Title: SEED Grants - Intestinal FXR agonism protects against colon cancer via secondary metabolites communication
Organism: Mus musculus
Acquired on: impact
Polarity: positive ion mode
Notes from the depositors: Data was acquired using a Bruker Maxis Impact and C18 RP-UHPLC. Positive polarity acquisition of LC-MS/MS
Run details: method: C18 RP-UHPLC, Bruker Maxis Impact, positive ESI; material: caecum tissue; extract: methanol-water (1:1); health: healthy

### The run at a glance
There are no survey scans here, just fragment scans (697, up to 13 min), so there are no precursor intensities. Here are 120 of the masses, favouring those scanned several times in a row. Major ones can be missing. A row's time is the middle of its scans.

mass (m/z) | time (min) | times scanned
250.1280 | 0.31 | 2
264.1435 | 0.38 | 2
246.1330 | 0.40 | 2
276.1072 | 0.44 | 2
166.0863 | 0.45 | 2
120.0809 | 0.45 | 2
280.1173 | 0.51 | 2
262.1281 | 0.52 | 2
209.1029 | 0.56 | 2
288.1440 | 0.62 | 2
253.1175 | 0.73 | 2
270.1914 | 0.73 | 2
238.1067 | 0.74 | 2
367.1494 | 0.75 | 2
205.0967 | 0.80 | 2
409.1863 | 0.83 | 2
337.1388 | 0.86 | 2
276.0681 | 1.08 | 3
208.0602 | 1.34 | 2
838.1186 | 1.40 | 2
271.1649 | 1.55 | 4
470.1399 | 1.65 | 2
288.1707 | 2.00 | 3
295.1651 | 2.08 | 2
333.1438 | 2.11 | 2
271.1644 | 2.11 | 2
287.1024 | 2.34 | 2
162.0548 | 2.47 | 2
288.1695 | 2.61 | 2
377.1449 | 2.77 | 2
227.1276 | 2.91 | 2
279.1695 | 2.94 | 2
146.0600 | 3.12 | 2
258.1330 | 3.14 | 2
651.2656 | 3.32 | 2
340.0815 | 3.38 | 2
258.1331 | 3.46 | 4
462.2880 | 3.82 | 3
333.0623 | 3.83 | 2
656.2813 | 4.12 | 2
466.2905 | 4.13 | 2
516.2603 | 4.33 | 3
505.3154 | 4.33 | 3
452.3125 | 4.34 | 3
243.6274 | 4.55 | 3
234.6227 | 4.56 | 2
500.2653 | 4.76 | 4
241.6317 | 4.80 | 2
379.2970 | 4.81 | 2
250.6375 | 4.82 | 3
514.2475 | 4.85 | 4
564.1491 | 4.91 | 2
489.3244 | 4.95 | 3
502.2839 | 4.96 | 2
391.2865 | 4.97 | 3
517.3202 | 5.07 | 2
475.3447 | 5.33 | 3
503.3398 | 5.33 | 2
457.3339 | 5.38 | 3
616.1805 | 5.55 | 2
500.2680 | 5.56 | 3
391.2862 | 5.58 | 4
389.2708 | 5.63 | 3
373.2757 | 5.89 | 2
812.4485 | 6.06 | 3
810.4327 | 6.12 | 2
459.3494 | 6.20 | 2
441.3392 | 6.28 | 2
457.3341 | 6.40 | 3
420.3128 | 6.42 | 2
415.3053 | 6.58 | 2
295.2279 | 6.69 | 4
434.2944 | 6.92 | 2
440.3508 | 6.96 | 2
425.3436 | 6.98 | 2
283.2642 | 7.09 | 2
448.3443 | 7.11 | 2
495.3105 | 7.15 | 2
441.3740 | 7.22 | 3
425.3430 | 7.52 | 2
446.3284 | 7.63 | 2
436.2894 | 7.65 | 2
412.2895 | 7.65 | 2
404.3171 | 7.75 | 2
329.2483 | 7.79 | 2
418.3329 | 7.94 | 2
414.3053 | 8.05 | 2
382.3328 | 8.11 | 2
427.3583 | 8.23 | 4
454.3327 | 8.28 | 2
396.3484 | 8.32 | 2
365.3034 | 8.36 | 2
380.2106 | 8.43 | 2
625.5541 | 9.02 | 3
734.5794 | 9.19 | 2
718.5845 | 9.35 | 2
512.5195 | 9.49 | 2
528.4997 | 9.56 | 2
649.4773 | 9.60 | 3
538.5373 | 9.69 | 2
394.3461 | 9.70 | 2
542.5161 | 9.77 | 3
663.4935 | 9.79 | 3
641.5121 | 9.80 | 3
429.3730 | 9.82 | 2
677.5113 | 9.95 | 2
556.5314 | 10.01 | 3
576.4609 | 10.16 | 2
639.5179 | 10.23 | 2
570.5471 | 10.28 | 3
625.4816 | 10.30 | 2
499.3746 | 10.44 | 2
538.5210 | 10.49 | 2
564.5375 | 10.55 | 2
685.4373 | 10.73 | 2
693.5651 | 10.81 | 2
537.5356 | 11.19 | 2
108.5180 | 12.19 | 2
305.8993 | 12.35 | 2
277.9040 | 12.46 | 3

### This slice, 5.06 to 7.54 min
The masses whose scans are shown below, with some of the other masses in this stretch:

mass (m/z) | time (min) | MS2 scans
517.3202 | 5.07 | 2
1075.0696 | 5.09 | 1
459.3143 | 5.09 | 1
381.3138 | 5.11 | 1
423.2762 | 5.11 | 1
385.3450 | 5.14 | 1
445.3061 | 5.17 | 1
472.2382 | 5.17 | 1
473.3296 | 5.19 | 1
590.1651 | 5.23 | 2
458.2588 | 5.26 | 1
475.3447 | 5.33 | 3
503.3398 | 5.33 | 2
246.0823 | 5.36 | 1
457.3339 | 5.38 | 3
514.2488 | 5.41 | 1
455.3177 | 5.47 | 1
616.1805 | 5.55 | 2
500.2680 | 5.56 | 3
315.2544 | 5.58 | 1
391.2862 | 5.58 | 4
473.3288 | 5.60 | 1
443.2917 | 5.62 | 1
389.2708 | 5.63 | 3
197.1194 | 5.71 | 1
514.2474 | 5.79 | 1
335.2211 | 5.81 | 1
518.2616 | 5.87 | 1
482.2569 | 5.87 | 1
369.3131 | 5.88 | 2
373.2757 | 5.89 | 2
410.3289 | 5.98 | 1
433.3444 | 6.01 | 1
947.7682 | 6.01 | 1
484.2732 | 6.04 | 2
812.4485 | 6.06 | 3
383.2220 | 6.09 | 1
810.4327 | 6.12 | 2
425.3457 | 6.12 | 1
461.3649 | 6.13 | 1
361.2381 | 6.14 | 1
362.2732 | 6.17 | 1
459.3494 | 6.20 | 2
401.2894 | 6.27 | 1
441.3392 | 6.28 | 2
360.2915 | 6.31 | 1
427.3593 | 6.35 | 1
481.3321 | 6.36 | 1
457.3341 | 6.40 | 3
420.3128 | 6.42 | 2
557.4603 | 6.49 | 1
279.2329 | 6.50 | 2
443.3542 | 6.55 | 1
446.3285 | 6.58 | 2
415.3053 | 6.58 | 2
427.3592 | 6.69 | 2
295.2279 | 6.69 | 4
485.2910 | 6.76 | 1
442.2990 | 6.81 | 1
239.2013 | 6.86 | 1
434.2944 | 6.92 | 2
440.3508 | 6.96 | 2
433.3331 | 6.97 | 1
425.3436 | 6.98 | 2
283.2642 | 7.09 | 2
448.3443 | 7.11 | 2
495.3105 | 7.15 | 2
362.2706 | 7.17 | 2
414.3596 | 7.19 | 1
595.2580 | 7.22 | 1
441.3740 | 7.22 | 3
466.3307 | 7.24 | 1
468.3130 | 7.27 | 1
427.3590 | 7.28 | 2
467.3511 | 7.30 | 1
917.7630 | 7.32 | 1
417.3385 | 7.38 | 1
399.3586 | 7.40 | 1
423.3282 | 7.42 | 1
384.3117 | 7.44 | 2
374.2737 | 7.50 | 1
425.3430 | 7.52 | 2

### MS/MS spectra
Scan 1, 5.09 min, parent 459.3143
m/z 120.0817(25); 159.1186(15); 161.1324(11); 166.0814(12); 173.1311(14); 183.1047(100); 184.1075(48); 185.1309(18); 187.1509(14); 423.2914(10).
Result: Precursor loses 2 H2O to 423.2914. Fragments with one fitting formula: 120.0817 C8H10N+. Often a marker: 120.0817 (phenylalanine immonium); isomers are possible.

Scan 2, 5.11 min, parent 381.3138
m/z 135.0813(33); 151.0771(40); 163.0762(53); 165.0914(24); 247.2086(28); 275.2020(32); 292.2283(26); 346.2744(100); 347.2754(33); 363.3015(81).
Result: Ion formula probably C22H41N2O3+.
Fragment ions: 363.3015 C22H39N2O2+ loss of H2O; 346.2744 C22H36NO2+ loss of H2O + NH3; 292.2283 C18H30NO2+ loss of C4H11NO; 247.2086 C17H27O+ loss of C5H14N2O2; 165.0914 C10H13O2+; 163.0762 C10H11O2+; 151.0771 C9H11O2+; 135.0813 C9H11O+

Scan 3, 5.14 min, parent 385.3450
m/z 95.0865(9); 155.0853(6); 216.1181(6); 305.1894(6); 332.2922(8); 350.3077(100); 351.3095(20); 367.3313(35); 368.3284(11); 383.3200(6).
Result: Ion formula probably C22H45N2O3+. This scan alone may not settle the call.
Fragment ions: 367.3313 C22H43N2O2+ loss of H2O; 350.3077 C22H40NO2+ loss of H2O + NH3; 155.0853 C12H11+; 95.0865 C7H11+

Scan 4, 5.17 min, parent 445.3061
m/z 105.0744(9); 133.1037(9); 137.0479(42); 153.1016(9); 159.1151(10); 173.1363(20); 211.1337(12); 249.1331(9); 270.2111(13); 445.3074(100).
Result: Unassigned.

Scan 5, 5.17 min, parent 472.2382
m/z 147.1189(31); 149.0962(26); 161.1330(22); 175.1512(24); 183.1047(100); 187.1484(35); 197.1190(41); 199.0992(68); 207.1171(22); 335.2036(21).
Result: Fragments with one fitting formula: 161.1330 C12H17+.

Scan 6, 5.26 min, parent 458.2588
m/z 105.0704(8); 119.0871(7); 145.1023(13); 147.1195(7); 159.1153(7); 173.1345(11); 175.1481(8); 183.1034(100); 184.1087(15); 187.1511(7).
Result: Fragments with one fitting formula: 145.1023 C11H13+, 105.0704 C8H9+.

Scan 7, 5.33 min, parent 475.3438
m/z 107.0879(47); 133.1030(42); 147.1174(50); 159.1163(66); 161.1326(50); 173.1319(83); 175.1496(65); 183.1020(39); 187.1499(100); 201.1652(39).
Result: Ion C29H47O5+, likely [M+H]+ of C29H46O5; structure open.
Fragment ions: 201.1652 C15H21+; 187.1499 C14H19+; 183.1020 C10H15O3+; 175.1496 C13H19+; 173.1319 C13H17+; 161.1326 C12H17+; 159.1163 C12H15+; 147.1174 C11H15+; 133.1030 C10H13+

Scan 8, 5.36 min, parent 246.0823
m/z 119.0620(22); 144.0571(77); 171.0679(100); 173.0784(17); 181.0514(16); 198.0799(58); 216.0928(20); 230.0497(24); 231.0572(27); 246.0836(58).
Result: Ion formula probably C11H12N5S+.
Fragment ions: 246.0836 precursor; 230.0497 C10H8N5S+ loss of CH4; 171.0679 C9H7N4+ loss of C2H5NS; 144.0571 C8H6N3+ loss of C3H6N2S; 119.0620 C7H7N2+ loss of C4H5N3S

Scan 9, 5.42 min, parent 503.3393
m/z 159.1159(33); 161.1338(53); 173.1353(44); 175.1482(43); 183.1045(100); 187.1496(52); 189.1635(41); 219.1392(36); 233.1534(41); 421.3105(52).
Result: Ion C30H47O6+, likely [M+H]+ of C30H46O6; structure open.
Possible structures for C30H46O6 [M+H]+ (probability): ilexgeninA, CC1CCC2(C(=O)O)CCC3(C)C(=CCC4C5(C)CCC(O)C(C)(C(=O)O)C5CCC43C)C2C1(C)O (20%); Medicagenic acid, CC1(C)CCC2(C(=O)O)CCC3(C)C(=CCC4C5(C)CC(O)C(O)C(C)(C(=O)O)C5CCC43C)C2C1 (5%); not listed (75%)
Fragment ions: 421.3105 C29H41O2+; 233.1534 C15H21O2+; 219.1392 C14H19O2+; 189.1635 C14H21+; 187.1496 C14H19+; 175.1482 C13H19+; 161.1338 C12H17+; 159.1159 C12H15+

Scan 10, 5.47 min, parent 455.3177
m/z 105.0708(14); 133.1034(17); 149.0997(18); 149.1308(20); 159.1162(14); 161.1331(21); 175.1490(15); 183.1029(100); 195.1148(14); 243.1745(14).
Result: Ion formula probably C29H43O4+.
Fragment ions: 243.1745 C17H23O+; 183.1029 C10H15O3+; 175.1490 C13H19+; 161.1331 C12H17+; 159.1162 C12H15+; 105.0708 C8H9+

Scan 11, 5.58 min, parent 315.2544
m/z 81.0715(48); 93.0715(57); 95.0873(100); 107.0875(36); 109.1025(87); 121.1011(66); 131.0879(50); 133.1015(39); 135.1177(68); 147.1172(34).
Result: Ion C18H35O4+, likely [M+H]+ of C18H34O4; structure open.
Possible structures for C18H34O4 [M+H]+ (probability): 18-hydroxy-(9,10)-epoxy-octadecanoate, O=C(O)CCCCCCCC1OC1CCCCCCCCO (11%); not listed (89%)
Fragment ions: 147.1172 C11H15+; 135.1177 C10H15+; 133.1015 C10H13+; 121.1011 C9H13+; 109.1025 C8H13+; 95.0873 C7H11+; 93.0715 C7H9+; 81.0715 C6H9+

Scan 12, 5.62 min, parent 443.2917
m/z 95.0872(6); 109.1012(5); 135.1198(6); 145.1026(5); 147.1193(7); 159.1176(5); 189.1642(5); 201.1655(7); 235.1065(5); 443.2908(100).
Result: Ion formula probably C24H40N2NaO4+. This ion alone may not settle the call.
Fragment ions: 443.2908 precursor; 201.1655 C15H21+; 189.1642 C14H21+; 159.1176 C12H15+; 145.1026 C11H13+; 109.1012 C8H13+; 95.0872 C7H11+

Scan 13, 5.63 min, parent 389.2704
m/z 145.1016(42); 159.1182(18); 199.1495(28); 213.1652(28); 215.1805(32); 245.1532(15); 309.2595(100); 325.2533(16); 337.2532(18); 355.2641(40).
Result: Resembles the [M+H]+ spectrum of 12-Ketolithocholic acid (CC(CCC(=O)O)C1CCC2C3CCC4CC(O)CCC4(C)C3CC(=O)C12C, m/z 391.2843); the precursor differs by -H2. So [M+H]+ of C24H36O4. Reads as two fewer hydrogens (one more ring or double bond). The link is tentative.
Fragment ions: 325.2533 C23H33O+ loss of CH2O2 + H2O; 309.2595 C23H33+ loss of CH4O4; 245.1532 C16H21O2+ loss of C8H16O2; 215.1805 C16H23+ loss of C8H14O4; 213.1652 C16H21+ loss of C8H16O4; 199.1495 C15H19+ loss of C9H18O4; 159.1182 C12H15+; 145.1016 C11H13+

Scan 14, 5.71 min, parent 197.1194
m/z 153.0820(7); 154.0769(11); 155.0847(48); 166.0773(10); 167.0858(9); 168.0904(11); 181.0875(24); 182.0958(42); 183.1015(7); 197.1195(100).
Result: Ion formula probably C11H17O3+. May be an in-source fragment.

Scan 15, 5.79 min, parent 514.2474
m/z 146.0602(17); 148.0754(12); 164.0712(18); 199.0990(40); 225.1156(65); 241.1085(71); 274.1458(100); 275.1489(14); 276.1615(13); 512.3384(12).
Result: Formula candidates: C28H36NO8+ 0.27.

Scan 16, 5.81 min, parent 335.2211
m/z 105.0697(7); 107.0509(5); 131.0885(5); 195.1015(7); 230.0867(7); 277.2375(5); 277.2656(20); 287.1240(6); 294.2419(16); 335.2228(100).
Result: Ion formula probably C20H31O4+. This scan alone may not settle the call.

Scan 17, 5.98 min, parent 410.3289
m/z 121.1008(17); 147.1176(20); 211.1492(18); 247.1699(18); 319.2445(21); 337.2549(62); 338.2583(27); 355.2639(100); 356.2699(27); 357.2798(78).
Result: The ion is C24H44NO4+. Likely class: Steroids and steroid derivatives.
Fragment ions: 357.2798 C24H37O2+ loss of 2 H2O + NH3; 211.1492 C16H19+; 147.1176 C11H15+; 121.1008 C9H13+

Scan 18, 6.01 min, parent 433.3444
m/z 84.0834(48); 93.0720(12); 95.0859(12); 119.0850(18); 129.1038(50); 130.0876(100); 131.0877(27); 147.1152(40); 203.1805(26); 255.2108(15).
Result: Fragments with one fitting formula: 129.1038 C6H13N2O+, 95.0859 C7H11+.

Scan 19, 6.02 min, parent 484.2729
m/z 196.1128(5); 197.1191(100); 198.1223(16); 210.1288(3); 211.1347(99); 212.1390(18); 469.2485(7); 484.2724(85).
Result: Ion formula probably C21H43NO9P+. This scan alone may not settle the call.
Fragment ions: 484.2724 precursor; 211.1347 C12H19O3+; 197.1191 C11H17O3+; 196.1128 C14H14N+

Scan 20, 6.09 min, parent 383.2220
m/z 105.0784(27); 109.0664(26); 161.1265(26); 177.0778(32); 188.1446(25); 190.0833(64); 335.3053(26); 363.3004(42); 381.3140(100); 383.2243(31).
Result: Ion formula probably C22H32NaO4+. This scan alone may not settle the call. Much of the strong signal is not assigned to this ion.

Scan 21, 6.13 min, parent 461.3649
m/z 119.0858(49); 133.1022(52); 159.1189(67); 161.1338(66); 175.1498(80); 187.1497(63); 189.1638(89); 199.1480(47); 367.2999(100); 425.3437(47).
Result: Ion C29H49O4+, likely [M+H]+ of C29H48O4; structure open.
Fragment ions: 425.3437 C29H45O2+ loss of 2 H2O; 367.2999 C26H39O+; 199.1480 C15H19+; 189.1638 C14H21+; 187.1497 C14H19+; 175.1498 C13H19+; 161.1338 C12H17+; 133.1022 C10H13+; 119.0858 C9H11+

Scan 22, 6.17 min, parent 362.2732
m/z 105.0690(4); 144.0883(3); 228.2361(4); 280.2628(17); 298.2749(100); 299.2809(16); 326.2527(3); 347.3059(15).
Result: Formula candidates: C19H40NO3S+ 0.49; C22H36NO3+ 0.19.

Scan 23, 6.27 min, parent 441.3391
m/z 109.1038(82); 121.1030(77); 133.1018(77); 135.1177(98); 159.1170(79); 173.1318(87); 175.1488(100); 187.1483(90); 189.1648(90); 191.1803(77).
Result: Level 3: related to the [M+H]+ ion of Betulonic acid, C=C(C)C1CCC2(C(=O)O)CCC3(C)C(CCC4C5(C)CCC(=O)C(C)(C)C5CCC43C)C12, with -CH2 (-14.0157 Da). Likely C29H44O3, observed as [M+H]+. Treat the relationship as a lead only.
Fragment ions: 191.1803 C14H23+; 189.1648 C14H21+; 187.1483 C14H19+; 175.1488 C13H19+; 173.1318 C13H17+; 159.1170 C12H15+; 135.1177 C10H15+; 133.1018 C10H13+; 121.1030 C9H13+

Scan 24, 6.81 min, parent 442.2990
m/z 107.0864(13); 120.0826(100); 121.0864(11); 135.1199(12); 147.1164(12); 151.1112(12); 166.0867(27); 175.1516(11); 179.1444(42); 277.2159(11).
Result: Ion C27H40NO4+, likely [M+H]+ of C27H39NO4; structure open.
Fragment ions: 277.2159 C18H29O2+ loss of C9H11NO2; 179.1444 C12H19O+; 166.0867 C9H12NO2+; 151.1112 C10H15O+; 147.1164 C11H15+; 120.0826 C8H10N+; 107.0864 C8H11+

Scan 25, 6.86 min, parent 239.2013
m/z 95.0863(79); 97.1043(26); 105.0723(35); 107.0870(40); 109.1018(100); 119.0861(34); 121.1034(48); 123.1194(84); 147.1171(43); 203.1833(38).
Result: The ion is C15H27O2+.
Fragment ions: 119.0861 C9H11+; 109.1018 C8H13+ loss of C7H14O2; 107.0870 C8H11+ loss of C7H16O2; 95.0863 C7H11+ loss of C8H16O2

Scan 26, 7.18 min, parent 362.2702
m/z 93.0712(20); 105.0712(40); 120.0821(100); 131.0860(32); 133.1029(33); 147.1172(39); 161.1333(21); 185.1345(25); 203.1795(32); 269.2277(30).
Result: Ion C22H36NO3+, likely [M+H]+ of C22H35NO3; structure open.
Fragment ions: 269.2277 C20H29+ loss of C2H7NO3; 203.1795 C15H23+ loss of C7H13NO3; 185.1345 C14H17+ loss of C8H19NO3; 161.1333 C12H17+; 147.1172 C11H15+; 133.1029 C10H13+; 131.0860 C10H11+; 120.0821 C8H10N+; 105.0712 C8H9+; 93.0712 C7H9+

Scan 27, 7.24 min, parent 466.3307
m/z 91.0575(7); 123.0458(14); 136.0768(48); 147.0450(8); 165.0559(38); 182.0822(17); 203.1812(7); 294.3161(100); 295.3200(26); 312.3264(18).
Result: Ion formula probably C23H49NO6P+. Likely class: Glycerophospholipids.
Fragment ions: 312.3264 C20H42NO+ loss of C3H7O5P; 294.3161 C20H40N+ loss of C3H9O6P; 203.1812 C15H23+; 182.0822 C9H12NO3+; 165.0559 C9H9O3+; 147.0450 C9H7O2+; 136.0768 C8H10NO+; 123.0458 C7H7O2+

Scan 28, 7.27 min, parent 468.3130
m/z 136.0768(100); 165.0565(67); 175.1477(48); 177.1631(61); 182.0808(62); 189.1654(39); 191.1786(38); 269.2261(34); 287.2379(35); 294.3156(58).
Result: A weak lead: FA 20:4 amide of tyrosine, C29H41NO4, [M+H]+.
Fragment ions: 287.2379 C20H31O+ loss of C9H11NO3; 269.2261 C20H29+ loss of C9H13NO4; 191.1786 C14H23+; 189.1654 C14H21+; 182.0808 C9H12NO3+; 177.1631 C13H21+; 175.1477 C13H19+; 165.0565 C9H9O3+; 136.0768 C8H10NO+

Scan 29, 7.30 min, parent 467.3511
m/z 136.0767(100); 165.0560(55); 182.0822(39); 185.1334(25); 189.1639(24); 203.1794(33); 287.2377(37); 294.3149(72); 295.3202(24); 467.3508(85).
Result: Not annotated.

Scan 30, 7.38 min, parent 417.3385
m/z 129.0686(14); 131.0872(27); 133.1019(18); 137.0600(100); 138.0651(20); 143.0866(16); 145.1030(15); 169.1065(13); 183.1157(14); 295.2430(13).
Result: Ion formula probably C27H45O3+.
Possible structures for C27H44O3 [M+H]+ (probability): Tacalcitol, C=C1C(=CC=C2CCCC3(C)C2CCC3C(C)CCC(O)C(C)C)CC(O)CC1O (47%); 1alpha,25-Dihydroxy-previtamin D3, CC1=C(C=CC2=CCCC3(C)C2CCC3C(C)CCCC(C)(C)O)CC(O)CC1O (4%); not listed (49%)
Fragment ions: 183.1157 C14H15+; 145.1030 C11H13+; 143.0866 C11H11+; 137.0600 C8H9O2+; 133.1019 C10H13+; 131.0872 C10H11+

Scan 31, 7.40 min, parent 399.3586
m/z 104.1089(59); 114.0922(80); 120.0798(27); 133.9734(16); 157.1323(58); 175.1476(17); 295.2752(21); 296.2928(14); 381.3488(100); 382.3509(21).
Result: Ion formula probably C23H47N2O3+.
Fragment ions: 381.3488 C23H45N2O2+ loss of H2O; 296.2928 C19H38NO+ loss of C4H9NO2; 295.2752 C18H35N2O+ loss of C5H12O2; 175.1476 C13H19+; 120.0798 C8H10N+; 114.0922 C6H12NO+

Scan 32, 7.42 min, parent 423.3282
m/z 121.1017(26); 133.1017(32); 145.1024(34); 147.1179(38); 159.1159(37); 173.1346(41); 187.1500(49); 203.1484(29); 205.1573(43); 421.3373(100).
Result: Ion formula probably C29H43O2+.
Fragment ions: 205.1573 C14H21O+; 187.1500 C14H19+; 173.1346 C13H17+; 159.1159 C12H15+; 147.1179 C11H15+; 145.1024 C11H13+; 133.1017 C10H13+; 121.1017 C9H13+

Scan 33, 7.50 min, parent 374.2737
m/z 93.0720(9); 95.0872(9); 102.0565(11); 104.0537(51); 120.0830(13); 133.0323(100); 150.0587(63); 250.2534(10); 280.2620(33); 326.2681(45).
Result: Ion C20H40NO3S+, likely [M+H]+ of C20H39NO3S; structure open.
Fragment ions: 326.2681 C19H36NO3+ loss of CH4S; 280.2620 C18H34NO+ loss of C2H6O2S; 250.2534 C17H32N+ loss of C3H8O3S; 150.0587 C5H12NO2S+; 133.0323 C5H9O2S+; 120.0830 C5H14NS+; 104.0537 C4H10NS+; 102.0565 C4H8NO2+; 95.0872 C7H11+

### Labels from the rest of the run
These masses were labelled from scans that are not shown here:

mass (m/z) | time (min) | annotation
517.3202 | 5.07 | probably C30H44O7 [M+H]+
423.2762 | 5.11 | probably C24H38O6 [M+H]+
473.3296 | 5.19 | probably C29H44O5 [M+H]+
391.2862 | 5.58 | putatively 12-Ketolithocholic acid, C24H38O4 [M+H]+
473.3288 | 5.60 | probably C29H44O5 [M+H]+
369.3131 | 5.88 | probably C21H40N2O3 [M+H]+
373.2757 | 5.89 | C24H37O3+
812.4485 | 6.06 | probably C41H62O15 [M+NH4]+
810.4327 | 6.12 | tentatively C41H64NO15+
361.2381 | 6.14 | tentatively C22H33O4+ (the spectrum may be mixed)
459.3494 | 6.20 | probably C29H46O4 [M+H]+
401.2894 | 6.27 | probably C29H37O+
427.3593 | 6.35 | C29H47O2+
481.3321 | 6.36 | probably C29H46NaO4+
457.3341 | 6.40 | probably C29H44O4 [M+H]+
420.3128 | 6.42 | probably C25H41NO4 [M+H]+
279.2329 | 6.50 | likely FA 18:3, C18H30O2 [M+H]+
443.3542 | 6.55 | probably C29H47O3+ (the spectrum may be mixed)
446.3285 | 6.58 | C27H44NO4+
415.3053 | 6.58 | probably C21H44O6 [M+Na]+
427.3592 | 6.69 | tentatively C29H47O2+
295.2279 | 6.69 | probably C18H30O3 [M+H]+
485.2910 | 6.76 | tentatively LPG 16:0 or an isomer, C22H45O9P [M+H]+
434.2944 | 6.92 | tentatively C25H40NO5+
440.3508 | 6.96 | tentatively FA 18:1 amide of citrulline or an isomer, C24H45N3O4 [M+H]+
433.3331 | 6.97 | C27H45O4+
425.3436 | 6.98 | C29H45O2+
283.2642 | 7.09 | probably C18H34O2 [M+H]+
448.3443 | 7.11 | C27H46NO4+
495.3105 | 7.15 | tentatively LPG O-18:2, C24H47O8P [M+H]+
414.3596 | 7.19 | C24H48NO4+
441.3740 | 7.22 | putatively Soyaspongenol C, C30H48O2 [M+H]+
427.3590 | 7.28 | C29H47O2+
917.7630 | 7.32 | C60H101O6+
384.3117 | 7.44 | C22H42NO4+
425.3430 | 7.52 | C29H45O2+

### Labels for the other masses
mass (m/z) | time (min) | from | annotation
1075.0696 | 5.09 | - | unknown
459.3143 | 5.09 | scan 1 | unknown
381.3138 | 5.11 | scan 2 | tentatively C22H41N2O3+
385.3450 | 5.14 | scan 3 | tentatively C22H45N2O3+
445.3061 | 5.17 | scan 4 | unknown
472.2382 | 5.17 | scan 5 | unknown
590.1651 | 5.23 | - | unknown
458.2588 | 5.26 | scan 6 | unknown
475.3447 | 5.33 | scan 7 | probably C29H46O5 [M+H]+
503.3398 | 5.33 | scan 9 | probably C30H46O6 [M+H]+
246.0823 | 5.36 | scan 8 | tentatively C11H12N5S+
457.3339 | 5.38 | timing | probably [M+H-H2O]+ of the molecule that gives 475.3447 (C29H46O5)
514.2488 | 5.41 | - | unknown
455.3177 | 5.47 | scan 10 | tentatively C29H43O4+
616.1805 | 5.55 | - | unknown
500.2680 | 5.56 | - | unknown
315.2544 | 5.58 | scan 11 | probably C18H34O4 [M+H]+
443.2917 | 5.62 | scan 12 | tentatively C24H40N2NaO4+
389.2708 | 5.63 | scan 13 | probably C24H36O4 [M+H]+
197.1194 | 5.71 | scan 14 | tentatively C11H17O3+
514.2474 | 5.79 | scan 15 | unknown
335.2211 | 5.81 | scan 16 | tentatively C20H31O4+
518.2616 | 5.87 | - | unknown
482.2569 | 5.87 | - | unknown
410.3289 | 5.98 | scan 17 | C24H44NO4+
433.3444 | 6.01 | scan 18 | unknown
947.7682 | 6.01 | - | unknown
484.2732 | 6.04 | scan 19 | tentatively C21H43NO9P+
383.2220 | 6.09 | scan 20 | tentatively C22H32NaO4+ (the spectrum may be mixed)
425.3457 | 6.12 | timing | probably [M+H-2H2O]+ of the molecule that gives 461.3649 (C29H48O4)
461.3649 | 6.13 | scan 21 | probably C29H48O4 [M+H]+
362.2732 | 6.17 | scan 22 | unknown
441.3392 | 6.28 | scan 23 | probably C29H44O3 [M+H]+
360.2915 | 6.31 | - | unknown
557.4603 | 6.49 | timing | probably [2M+H]+ of the molecule that gives 279.2329 (likely FA 18:3)
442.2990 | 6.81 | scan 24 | probably C27H39NO4 [M+H]+
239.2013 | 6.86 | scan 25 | C15H27O2+
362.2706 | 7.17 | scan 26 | probably C22H35NO3 [M+H]+
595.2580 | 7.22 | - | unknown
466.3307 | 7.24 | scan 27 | tentatively C23H49NO6P+
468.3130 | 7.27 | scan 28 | tentatively FA 20:4 amide of tyrosine, C29H41NO4 [M+H]+
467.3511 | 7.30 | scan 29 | unknown
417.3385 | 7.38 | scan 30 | tentatively C27H45O3+
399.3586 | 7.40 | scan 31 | tentatively C23H47N2O3+
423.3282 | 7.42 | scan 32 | tentatively C29H43O2+
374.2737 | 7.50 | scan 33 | probably C20H39NO3S [M+H]+

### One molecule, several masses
- At 5.33 min, 2 masses probably come from one molecule, C29H46O5: 475.3447 [M+H]+ and 457.3339 [M+H-H2O]+.
- At 6.13 min, 2 masses probably come from one molecule, C29H48O4: 461.3649 [M+H]+ and 425.3457 [M+H-2H2O]+.
- At 6.50 min, 2 masses probably come from one molecule, likely FA 18:3 (C18H30O2): 279.2329 [M+H]+ and 557.4603 [2M+H]+.